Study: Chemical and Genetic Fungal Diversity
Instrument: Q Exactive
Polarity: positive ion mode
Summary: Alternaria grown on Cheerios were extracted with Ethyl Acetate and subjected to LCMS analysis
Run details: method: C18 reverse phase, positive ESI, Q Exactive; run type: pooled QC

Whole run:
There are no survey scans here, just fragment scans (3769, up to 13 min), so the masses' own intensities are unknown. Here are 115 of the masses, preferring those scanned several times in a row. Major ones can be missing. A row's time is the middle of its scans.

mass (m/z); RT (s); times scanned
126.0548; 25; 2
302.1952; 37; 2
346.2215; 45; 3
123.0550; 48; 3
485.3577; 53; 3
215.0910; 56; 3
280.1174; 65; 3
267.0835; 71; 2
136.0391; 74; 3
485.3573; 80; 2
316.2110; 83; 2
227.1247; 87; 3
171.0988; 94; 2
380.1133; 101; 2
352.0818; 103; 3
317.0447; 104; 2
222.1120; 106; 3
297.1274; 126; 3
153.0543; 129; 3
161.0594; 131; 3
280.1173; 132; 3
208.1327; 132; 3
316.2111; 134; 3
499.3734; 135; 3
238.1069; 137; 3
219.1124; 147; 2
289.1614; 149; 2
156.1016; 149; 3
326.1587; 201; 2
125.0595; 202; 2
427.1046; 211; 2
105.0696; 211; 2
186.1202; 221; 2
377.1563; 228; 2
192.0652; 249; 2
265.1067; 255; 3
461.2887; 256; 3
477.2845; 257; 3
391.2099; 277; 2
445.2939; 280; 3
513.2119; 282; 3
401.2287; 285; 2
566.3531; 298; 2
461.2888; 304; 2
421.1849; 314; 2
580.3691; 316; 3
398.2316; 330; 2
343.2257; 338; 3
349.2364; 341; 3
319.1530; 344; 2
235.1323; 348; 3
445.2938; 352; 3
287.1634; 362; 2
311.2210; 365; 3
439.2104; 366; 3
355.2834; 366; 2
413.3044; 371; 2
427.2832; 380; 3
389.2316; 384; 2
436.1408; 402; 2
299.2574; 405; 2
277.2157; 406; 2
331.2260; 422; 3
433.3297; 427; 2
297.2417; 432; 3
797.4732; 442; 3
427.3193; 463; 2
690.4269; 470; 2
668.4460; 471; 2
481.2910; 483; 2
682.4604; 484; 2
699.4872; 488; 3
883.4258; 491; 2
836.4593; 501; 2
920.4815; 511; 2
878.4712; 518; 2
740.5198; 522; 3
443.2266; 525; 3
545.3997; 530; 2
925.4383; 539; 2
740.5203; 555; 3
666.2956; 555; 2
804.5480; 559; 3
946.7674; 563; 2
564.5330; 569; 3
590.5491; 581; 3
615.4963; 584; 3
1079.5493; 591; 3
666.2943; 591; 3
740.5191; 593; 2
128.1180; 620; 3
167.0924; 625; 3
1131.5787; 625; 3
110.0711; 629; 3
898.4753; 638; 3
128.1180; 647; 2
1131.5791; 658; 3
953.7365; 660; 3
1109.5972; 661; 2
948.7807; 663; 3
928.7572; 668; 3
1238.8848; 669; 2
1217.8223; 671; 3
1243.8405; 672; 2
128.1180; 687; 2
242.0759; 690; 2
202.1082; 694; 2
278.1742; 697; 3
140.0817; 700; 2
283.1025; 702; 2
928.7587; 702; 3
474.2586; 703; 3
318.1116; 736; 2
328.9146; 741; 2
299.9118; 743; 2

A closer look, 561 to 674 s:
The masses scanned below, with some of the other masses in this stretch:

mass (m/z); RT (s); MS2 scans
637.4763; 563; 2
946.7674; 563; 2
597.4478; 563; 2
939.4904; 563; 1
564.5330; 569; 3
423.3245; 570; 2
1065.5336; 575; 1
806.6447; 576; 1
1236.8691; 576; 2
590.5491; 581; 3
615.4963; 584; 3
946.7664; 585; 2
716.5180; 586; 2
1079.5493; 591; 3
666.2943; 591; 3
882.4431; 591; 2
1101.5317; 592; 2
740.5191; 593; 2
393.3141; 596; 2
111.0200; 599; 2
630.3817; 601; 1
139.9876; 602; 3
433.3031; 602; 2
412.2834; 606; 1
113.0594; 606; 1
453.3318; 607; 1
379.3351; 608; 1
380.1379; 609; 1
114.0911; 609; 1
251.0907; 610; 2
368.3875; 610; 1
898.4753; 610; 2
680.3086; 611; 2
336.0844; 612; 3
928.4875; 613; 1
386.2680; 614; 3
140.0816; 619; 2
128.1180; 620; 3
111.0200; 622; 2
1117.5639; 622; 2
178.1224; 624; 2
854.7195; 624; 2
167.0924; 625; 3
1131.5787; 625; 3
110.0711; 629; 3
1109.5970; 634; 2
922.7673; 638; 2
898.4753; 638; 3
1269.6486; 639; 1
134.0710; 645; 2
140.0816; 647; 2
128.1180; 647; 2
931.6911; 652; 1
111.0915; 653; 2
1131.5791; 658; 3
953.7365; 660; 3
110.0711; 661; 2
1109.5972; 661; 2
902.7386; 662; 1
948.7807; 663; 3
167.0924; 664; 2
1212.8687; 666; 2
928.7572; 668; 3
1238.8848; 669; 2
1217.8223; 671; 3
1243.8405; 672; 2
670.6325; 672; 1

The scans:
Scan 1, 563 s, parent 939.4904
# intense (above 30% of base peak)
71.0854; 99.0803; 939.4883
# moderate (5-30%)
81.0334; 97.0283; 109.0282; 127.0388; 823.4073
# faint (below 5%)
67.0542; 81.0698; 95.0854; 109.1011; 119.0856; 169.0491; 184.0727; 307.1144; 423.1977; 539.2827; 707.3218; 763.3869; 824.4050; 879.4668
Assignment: Likely formula C46H76O18 ([M+Na]+, ion C46H76NaO18+). Estimated probability 0.94.
Peak formulas, by exact mass:
  939.4883: C46H76NaO18+ precursor
  879.4668: C44H72NaO16+
  823.4073: C40H64NaO16+
  763.3869: C38H60NaO14+
  707.3218: C34H52NaO14+
  423.1977: C20H32NaO8+
  307.1144: C14H20NaO6+
  169.0491: C8H9O4+
  127.0388: C6H7O3+
  119.0856: C9H11+
  109.1011: C8H13+
  109.0282: C6H5O2+
  99.0803: C6H11O+
  97.0283: C5H5O2+
  95.0854: C7H11+
  81.0698: C6H9+
  81.0334: C5H5O+
  71.0854: C5H11+
  67.0542: C5H7+

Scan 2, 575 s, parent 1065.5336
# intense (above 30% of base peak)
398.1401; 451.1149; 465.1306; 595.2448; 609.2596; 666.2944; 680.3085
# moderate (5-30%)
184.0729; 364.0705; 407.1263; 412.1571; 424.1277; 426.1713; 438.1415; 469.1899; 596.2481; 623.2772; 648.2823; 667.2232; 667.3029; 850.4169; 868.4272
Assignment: No confident formula. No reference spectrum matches.

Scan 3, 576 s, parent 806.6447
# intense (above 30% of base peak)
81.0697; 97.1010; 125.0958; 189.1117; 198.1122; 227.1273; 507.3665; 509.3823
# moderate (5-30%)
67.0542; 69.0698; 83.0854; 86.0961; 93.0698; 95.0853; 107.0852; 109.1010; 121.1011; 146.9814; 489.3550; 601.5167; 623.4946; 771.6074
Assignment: The ion is C48H88NO8+. Estimated probability 0.98.
Peak formulas, by exact mass:
  601.5167: C39H69O4+
  509.3823: C30H53O6+
  507.3665: C30H51O6+
  489.3550: C30H49O5+
  227.1273: C12H19O4+
  198.1122: C10H16NO3+
  189.1117: C9H17O4+
  125.0958: C8H13O+
  121.1011: C9H13+
  109.1010: C8H13+
  107.0852: C8H11+
  97.1010: C7H13+
  95.0853: C7H11+
  93.0698: C7H9+
  83.0854: C6H11+
  81.0697: C6H9+
  69.0698: C5H9+
  67.0542: C5H7+

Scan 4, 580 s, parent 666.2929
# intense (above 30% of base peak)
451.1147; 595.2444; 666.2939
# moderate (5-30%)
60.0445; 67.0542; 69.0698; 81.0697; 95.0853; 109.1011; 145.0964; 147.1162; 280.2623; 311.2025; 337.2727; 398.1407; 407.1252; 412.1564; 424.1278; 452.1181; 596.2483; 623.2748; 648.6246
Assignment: Ion C35H37FN9O4+; neutral C35H36FN9O4, RDBE 22; structure open.
Peak formulas, by exact mass:
  666.2939: C35H37FN9O4+ precursor
  595.2444: C33H32FN6O4+
  451.1147: C24H15N6O4+
  147.1162: C11H15+
  145.0964: C6H13N2O2+
  109.1011: C8H13+
  95.0853: C7H11+
  81.0697: C6H9+
  69.0698: C5H9+
  67.0542: C5H7+
  60.0445: C2H6NO+

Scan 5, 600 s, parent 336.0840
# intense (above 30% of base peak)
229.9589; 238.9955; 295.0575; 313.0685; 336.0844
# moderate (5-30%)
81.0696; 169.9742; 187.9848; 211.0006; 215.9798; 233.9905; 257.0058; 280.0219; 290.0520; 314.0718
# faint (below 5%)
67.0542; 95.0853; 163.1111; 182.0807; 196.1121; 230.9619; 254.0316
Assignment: Mass differences fit C4H8 to 280.0219. Small ions: 81.0696 C6H9+. No confident formula. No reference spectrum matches.

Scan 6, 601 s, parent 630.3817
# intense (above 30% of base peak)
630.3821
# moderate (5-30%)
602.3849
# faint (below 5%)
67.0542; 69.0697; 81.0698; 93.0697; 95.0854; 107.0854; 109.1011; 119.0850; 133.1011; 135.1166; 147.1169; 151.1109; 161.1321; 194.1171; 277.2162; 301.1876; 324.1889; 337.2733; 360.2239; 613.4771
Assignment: Likely formula C31H53N5O7 ([M+Na]+, ion C31H53N5NaO7+). This scan alone may not settle the call. Estimated probability 0.89.
Peak formulas, by exact mass:
  630.3821: C31H53N5NaO7+ precursor
  337.2733: C21H37O3+
  324.1889: C14H27N3NaO4+
  277.2162: C18H29O2+
  194.1171: C11H16NO2+
  161.1321: C12H17+
  151.1109: C10H15O+
  147.1169: C11H15+
  135.1166: C10H15+
  133.1011: C10H13+
  119.0850: C9H11+
  109.1011: C8H13+
  107.0854: C8H11+
  95.0854: C7H11+
  93.0697: C7H9+
  81.0698: C6H9+
  69.0697: C5H9+
  67.0542: C5H7+
Chance of each structure for C31H53N5O7 [M+Na]+:
  CCC(C)C1NC(=O)C2CCCN2C(=O)C(C(C)CC)OC(=O)CCNC(=O)C(C)N(C)C(=O)C(C(C)CC)N(C)C1=O 9%
  CCC(C)C1N=C(O)C2CCCN2C(=O)C(CC(C)C)OC(=O)CCN=C(O)C(C)N(C)C(=O)C(C(C)CC)N(C)C1=O 7%
  CCCC1OC(=O)CCNC(=O)C(C)N(C)C(=O)C(C(C)CC)N(C)C(=O)C(C(C)CC)NC(=O)C2C(C)CCN2C1=O (in silico) 3%
  none of these 81%

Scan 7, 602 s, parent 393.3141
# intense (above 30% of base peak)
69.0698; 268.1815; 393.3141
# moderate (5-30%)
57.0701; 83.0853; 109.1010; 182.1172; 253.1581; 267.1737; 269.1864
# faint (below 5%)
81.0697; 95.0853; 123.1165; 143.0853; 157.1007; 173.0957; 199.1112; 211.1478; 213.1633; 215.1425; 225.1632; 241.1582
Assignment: Tentatively Ergosta-4,6,8(14),22-tetraen-3-one, CC(C)C(C)C=CC(C)C1CCC2=C3C=CC4=CC(=O)CCC4(C)C3CCC21C (C28H40O, [M+H]+). Estimated probability 0.67.
Peak formulas, by exact mass:
  393.3141: C28H41O+ precursor
  268.1815: C19H24O+•
  267.1737: C19H23O+
  253.1581: C18H21O+
  241.1582: C17H21O+
  225.1632: C17H21+
  213.1633: C16H21+
  199.1112: C14H15O+
  173.0957: C12H13O+
  143.0853: C11H11+
  109.1010: C8H13+
  95.0853: C7H11+
  83.0853: C6H11+
  69.0698: C5H9+
  57.0701: C4H9+
Chance of each structure for C28H40O [M+H]+:
  Ergosta-4,6,8(14),22-tetraen-3-one, CC(C)C(C)C=CC(C)C1CCC2=C3C=CC4=CC(=O)CCC4(C)C3CCC21C 67%
  none of these 33%

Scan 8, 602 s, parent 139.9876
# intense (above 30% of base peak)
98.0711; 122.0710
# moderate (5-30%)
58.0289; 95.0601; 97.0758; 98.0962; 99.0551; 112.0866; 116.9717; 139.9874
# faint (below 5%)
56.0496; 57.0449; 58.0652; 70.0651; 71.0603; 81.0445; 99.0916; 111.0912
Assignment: No confident formula. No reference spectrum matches.

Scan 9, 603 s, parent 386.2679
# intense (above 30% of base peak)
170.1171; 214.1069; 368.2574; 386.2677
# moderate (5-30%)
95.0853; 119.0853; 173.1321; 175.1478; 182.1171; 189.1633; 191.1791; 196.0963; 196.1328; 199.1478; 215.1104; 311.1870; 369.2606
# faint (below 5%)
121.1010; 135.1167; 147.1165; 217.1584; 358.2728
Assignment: Likely formula C24H35NO3 ([M+H]+, ion C24H36NO3+). Estimated probability 0.92.
Peak formulas, by exact mass:
  386.2677: C24H36NO3+ precursor
  368.2574: C24H34NO2+
  358.2728: C23H36NO2+
  217.1584: C15H21O+
  199.1478: C15H19+
  196.1328: C11H18NO2+
  196.0963: C10H14NO3+
  191.1791: C14H23+
  189.1633: C14H21+
  182.1171: C10H16NO2+
  175.1478: C13H19+
  173.1321: C13H17+
  170.1171: C9H16NO2+
  147.1165: C11H15+
  119.0853: C9H11+
  95.0853: C7H11+

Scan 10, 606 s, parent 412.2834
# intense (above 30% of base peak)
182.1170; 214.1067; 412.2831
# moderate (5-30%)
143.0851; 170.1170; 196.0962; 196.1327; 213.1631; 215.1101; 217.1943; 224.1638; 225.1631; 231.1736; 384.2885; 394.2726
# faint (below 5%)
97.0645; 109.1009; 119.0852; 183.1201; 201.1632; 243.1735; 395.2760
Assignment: The ion is C26H38NO3+. Estimated probability 0.99.
Peak formulas, by exact mass:
  412.2831: C26H38NO3+ precursor
  394.2726: C26H36NO2+
  384.2885: C25H38NO2+
  243.1735: C17H23O+
  231.1736: C16H23O+
  225.1631: C17H21+
  224.1638: C13H22NO2+
  217.1943: C16H25+
  213.1631: C16H21+
  201.1632: C15H21+
  196.1327: C11H18NO2+
  196.0962: C10H14NO3+
  182.1170: C10H16NO2+
  170.1170: C9H16NO2+
  143.0851: C11H11+
  119.0852: C9H11+
  109.1009: C8H13+
  97.0645: C6H9O+

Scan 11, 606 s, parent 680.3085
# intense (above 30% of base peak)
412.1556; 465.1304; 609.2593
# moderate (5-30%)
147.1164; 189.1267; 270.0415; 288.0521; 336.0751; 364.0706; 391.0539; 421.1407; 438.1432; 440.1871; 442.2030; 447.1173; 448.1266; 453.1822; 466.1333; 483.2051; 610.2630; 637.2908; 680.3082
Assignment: Small ions: 147.1164 C11H15+. No confident formula. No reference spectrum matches.

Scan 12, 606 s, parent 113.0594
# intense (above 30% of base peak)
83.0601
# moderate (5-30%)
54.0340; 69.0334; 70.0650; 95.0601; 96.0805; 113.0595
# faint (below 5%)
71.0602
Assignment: The ion is C6H9O2+. May be an in-source fragment. Some main peaks are unassigned, so the spectrum may be mixed.

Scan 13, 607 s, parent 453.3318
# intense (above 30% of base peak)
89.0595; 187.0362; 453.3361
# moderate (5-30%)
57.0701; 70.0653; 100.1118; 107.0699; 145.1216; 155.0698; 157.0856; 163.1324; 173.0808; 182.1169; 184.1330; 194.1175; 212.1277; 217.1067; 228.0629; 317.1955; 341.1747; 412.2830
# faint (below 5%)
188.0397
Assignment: Small ions: 163.1324 C8H19O3+, 157.0856 C8H13O3+, 155.0698 C8H11O3+, 107.0699 C4H11O3+, 100.1118 C6H14N+, 89.0595 C4H9O2+, 70.0653 C4H8N+, 57.0701 C4H9+. No confident formula. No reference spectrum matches.

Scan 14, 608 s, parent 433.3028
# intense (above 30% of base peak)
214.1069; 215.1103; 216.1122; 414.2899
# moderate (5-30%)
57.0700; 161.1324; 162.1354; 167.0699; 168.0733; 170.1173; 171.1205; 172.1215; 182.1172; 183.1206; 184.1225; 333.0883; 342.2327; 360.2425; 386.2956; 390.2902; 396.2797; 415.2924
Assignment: Small ions: 170.1173 C9H16NO2+, 161.1324 C12H17+, 57.0700 C4H9+. No confident formula. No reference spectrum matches.

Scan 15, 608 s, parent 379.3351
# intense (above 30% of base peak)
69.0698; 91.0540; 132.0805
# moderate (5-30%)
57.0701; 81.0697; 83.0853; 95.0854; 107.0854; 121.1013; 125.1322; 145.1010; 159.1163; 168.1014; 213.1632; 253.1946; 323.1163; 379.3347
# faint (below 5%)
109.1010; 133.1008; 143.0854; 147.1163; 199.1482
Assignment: The ion is C28H43+. Estimated probability 1.00. Likely class: Steroids and steroid derivatives.
Peak formulas, by exact mass:
  379.3347: C28H43+ precursor
  253.1946: C19H25+
  213.1632: C16H21+
  199.1482: C15H19+
  159.1163: C12H15+
  147.1163: C11H15+
  145.1010: C11H13+
  143.0854: C11H11+
  133.1008: C10H13+
  125.1322: C9H17+
  121.1013: C9H13+
  109.1010: C8H13+
  107.0854: C8H11+
  95.0854: C7H11+
  91.0540: C7H7+
  83.0853: C6H11+
  81.0697: C6H9+
  69.0698: C5H9+
  57.0701: C4H9+
Chance of each structure:
  Ergosterol, CC(C)C(C)C=CC(C)C1CCC2C3=CC=C4CC(O)CCC4(C)C3CCC21C as [M+H-H2O]+ 26%
  CC(C)C(C)C=CC(C)C1CCC2C3C(O)C=C4CC(O)CCC4(C)C3CCC12C as [M+H-2H2O]+ 8%
  CC1=C(C=CC2=CCCC3(C)C2CCC3C(C)C=CC(C)C(C)C)CC(O)CC1 as [M+H-H2O]+ 4%
  ergosta-7,22-diene-3beta,6beta-diol, CC(C)C(C)C=CC(C)C1CCC2C3=CC(O)C4CC(O)CCC4(C)C3CCC21C as [M+H-2H2O]+ 3%
  none of these 59%

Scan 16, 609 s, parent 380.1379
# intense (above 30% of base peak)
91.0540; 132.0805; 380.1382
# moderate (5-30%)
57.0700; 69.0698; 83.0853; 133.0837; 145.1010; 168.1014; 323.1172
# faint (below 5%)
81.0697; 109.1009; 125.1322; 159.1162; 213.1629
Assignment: Tentatively Benzomalvin B, CN1C(=O)c2ccccc2-n2c(nc3ccccc3c2=O)C1=Cc1ccccc1 (C24H17N3O2, [M+H]+). Estimated probability 0.70.
Peak formulas, by exact mass:
  380.1382: C24H18N3O2+ precursor
  323.1172: C22H15N2O+
  132.0805: C9H10N+
  91.0540: C7H7+
Chance of each structure for C24H17N3O2 [M+H]+:
  Benzomalvin B, CN1C(=O)c2ccccc2-n2c(nc3ccccc3c2=O)C1=Cc1ccccc1 70%
  none of these 30%

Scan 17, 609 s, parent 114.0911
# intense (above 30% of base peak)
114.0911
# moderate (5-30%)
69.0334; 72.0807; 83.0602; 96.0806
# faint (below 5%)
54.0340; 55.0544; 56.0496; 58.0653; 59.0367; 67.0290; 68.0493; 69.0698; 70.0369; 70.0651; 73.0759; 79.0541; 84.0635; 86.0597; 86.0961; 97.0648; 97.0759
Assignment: Likely formula C6H11NO ([M+H]+, ion C6H12NO+). Estimated probability 0.80.
Peak formulas, by exact mass:
  114.0911: C6H12NO+ precursor
  97.0648: C6H9O+
  96.0806: C6H10N+
  86.0961: C5H12N+
  86.0597: C4H8NO+
  79.0541: C6H7+
  72.0807: C4H10N+
  70.0651: C4H8N+
  69.0698: C5H9+
  69.0334: C4H5O+
  68.0493: C4H6N+
  58.0653: C3H8N+
  56.0496: C3H6N+
  55.0544: C4H7+
  54.0340: C3H4N+
Chance of each structure for C6H11NO [M+H]+:
  Caprolactam, OC1=NCCCCC1 41%
  3-iminohexan-2-one, CCCC(=N)C(C)=O 4%
  none of these 55%

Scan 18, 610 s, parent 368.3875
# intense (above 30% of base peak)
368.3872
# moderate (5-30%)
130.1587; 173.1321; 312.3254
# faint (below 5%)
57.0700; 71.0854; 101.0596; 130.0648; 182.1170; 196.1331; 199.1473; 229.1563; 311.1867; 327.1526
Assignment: Likely formula C24H49NO ([M+H]+, ion C24H50NO+).

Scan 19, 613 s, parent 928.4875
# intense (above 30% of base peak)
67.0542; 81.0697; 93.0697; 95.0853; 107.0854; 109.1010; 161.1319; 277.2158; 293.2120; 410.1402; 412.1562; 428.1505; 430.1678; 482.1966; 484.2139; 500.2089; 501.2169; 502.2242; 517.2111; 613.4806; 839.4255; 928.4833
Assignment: Small ions: 161.1319 C12H17+, 109.1010 C8H13+, 107.0854 C8H11+, 95.0853 C7H11+, 93.0697 C7H9+, 81.0697 C6H9+, 67.0542 C5H7+. No confident formula. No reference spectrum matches.

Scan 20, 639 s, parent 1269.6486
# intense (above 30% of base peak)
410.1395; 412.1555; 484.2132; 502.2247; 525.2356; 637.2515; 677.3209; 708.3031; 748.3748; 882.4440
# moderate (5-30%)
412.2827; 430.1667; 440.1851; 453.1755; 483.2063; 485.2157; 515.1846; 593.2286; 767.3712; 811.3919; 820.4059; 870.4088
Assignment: Tentative composition C63H89N12O16+. Estimated probability 0.63.
Chance of each structure for C63H88N12O16 [M+H]+:
  Cactinomycin, CCC(C)C1NC(=O)C(NC(=O)c2c3nc4c(C(=O)NC5C(=O)NC(C(C)C)C(=O)N6CCCC6C(=O)N(C)CC(=O)N(C)C(C(C)C)C(=O)OC5C)ccc(C)c4oc-3c(C)c(=O)c2N)C(C)OC(=O)C(C(C)C)N(C)C(=O)CN(C)C(=O)C2CCCN2C1=O 38%
  none of these 62%

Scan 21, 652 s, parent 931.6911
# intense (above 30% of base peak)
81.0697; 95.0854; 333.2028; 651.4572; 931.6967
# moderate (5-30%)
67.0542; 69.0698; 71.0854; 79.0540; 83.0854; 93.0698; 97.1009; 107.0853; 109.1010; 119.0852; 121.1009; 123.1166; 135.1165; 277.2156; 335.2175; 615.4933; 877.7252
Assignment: Small ions: 135.1165 C10H15+, 123.1166 C9H15+, 121.1009 C9H13+, 119.0852 C9H11+, 109.1010 C8H13+, 107.0853 C8H11+, 97.1009 C7H13+, 95.0854 C7H11+, 93.0698 C7H9+, 83.0854 C6H11+, 81.0697 C6H9+, 79.0540 C6H7+, 71.0854 C5H11+, 69.0698 C5H9+, 67.0542 C5H7+. No confident formula. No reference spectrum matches.

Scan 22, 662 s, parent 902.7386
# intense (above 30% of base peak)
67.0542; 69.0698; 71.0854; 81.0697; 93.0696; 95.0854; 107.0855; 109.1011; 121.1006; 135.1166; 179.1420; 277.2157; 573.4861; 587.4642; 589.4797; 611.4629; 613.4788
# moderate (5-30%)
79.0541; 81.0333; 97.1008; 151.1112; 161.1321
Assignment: Tentative composition C55H100NO8+.
Peak formulas, by exact mass:
  613.4788: C39H65O5+
  589.4797: C37H65O5+
  587.4642: C37H63O5+
  573.4861: C37H65O4+
  277.2157: C18H29O2+
  179.1420: C12H19O+
  161.1321: C12H17+
  151.1112: C10H15O+
  135.1166: C10H15+
  121.1006: C9H13+
  109.1011: C8H13+
  107.0855: C8H11+
  97.1008: C7H13+
  95.0854: C7H11+
  93.0696: C7H9+
  81.0697: C6H9+
  81.0333: C5H5O+
  79.0541: C6H7+
  71.0854: C5H11+
  69.0698: C5H9+
  67.0542: C5H7+

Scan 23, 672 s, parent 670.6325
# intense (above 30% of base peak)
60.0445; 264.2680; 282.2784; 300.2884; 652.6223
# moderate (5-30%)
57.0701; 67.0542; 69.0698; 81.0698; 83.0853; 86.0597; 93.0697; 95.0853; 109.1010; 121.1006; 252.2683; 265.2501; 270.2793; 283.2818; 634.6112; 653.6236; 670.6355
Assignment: Likely formula C41H83NO5 ([M+H]+, ion C41H84NO5+). Estimated probability 0.99. Likely class: Sphingolipids.
Peak formulas, by exact mass:
  670.6355: C41H84NO5+ precursor
  652.6223: C41H82NO4+
  634.6112: C41H80NO3+
  300.2884: C18H38NO2+
  282.2784: C18H36NO+
  270.2793: C17H36NO+
  264.2680: C18H34N+
  252.2683: C17H34N+
  121.1006: C9H13+
  109.1010: C8H13+
  95.0853: C7H11+
  93.0697: C7H9+
  86.0597: C4H8NO+
  83.0853: C6H11+
  81.0698: C6H9+
  69.0698: C5H9+
  67.0542: C5H7+
  60.0445: C2H6NO+
  57.0701: C4H9+

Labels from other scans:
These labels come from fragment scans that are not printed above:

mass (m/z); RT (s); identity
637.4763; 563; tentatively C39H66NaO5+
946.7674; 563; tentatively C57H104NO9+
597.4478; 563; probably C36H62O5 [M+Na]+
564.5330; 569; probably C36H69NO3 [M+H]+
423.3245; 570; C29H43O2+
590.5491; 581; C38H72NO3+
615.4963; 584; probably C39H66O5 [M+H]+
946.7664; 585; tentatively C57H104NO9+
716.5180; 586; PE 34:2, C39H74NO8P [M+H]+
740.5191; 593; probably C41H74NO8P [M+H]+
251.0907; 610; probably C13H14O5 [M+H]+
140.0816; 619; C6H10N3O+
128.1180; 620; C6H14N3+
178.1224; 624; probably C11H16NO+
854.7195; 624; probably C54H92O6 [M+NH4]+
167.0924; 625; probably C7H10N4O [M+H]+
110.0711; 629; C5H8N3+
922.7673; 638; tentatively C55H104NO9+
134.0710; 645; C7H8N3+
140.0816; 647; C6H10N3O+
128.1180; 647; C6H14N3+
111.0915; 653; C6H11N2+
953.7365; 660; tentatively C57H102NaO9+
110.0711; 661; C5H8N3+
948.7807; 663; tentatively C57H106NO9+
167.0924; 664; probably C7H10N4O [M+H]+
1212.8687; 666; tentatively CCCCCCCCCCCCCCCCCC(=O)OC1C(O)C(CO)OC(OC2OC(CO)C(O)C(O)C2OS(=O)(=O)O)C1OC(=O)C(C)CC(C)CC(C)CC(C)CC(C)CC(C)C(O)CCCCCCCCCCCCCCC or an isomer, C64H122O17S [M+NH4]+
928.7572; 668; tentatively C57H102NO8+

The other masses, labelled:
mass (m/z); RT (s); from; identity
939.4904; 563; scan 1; probably C46H76O18 [M+Na]+
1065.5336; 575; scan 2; unassigned
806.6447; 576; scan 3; C48H88NO8+
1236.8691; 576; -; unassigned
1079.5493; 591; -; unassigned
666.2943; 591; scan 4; C35H37FN9O4+
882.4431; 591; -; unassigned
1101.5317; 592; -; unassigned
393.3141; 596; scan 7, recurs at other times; tentatively Ergosta-4,6,8(14),22-tetraen-3-one, C28H40O [M+H]+ (perhaps background, or a peak's tail)
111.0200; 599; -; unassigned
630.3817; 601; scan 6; probably C31H53N5O7 [M+Na]+
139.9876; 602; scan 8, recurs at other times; unassigned (perhaps background, or a peak's tail)
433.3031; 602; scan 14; unassigned
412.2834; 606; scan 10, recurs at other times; C26H38NO3+ (perhaps background, or a peak's tail)
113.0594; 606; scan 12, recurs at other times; probably C6H9O2+ (the spectrum may be mixed) (perhaps background, or a peak's tail)
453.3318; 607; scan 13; unassigned
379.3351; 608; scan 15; C28H43+
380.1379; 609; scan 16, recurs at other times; tentatively Benzomalvin B, C24H17N3O2 [M+H]+ (perhaps background, or a peak's tail)
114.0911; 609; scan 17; probably C6H11NO [M+H]+
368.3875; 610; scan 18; probably C24H49NO [M+H]+
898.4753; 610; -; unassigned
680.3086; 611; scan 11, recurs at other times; unassigned (perhaps background, or a peak's tail)
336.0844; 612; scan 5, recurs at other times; unassigned (perhaps background, or a peak's tail)
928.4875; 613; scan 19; unassigned
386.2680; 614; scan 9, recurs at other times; probably C24H35NO3 [M+H]+ (perhaps background, or a peak's tail)
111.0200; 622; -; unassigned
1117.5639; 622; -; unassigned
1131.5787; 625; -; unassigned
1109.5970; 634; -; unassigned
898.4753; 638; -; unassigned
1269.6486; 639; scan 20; tentatively C63H89N12O16+
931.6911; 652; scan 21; unassigned
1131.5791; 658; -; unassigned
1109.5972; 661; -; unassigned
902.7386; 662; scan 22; tentatively C55H100NO8+
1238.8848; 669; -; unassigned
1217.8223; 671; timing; probably [M+Na]+ of the molecule that gives 1212.8687 (C64H122O17S)
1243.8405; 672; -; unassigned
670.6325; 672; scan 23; probably C41H83NO5 [M+H]+

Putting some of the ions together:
- At 666 s, 2 masses probably come from one molecule, tentatively CCCCCCCCCCCCCCCCCC(=O)OC1C(O)C(CO)OC(OC2OC(CO)C(O)C(O)C2OS(=O)(=O)O)C1OC(=O)C(C)CC(C)CC(C)CC(C)CC(C)CC(C)C(O)CCCCCCCCCCCCCCC or an isomer (C64H122O17S): 1212.8687 [M+NH4]+ and 1217.8223 [M+Na]+.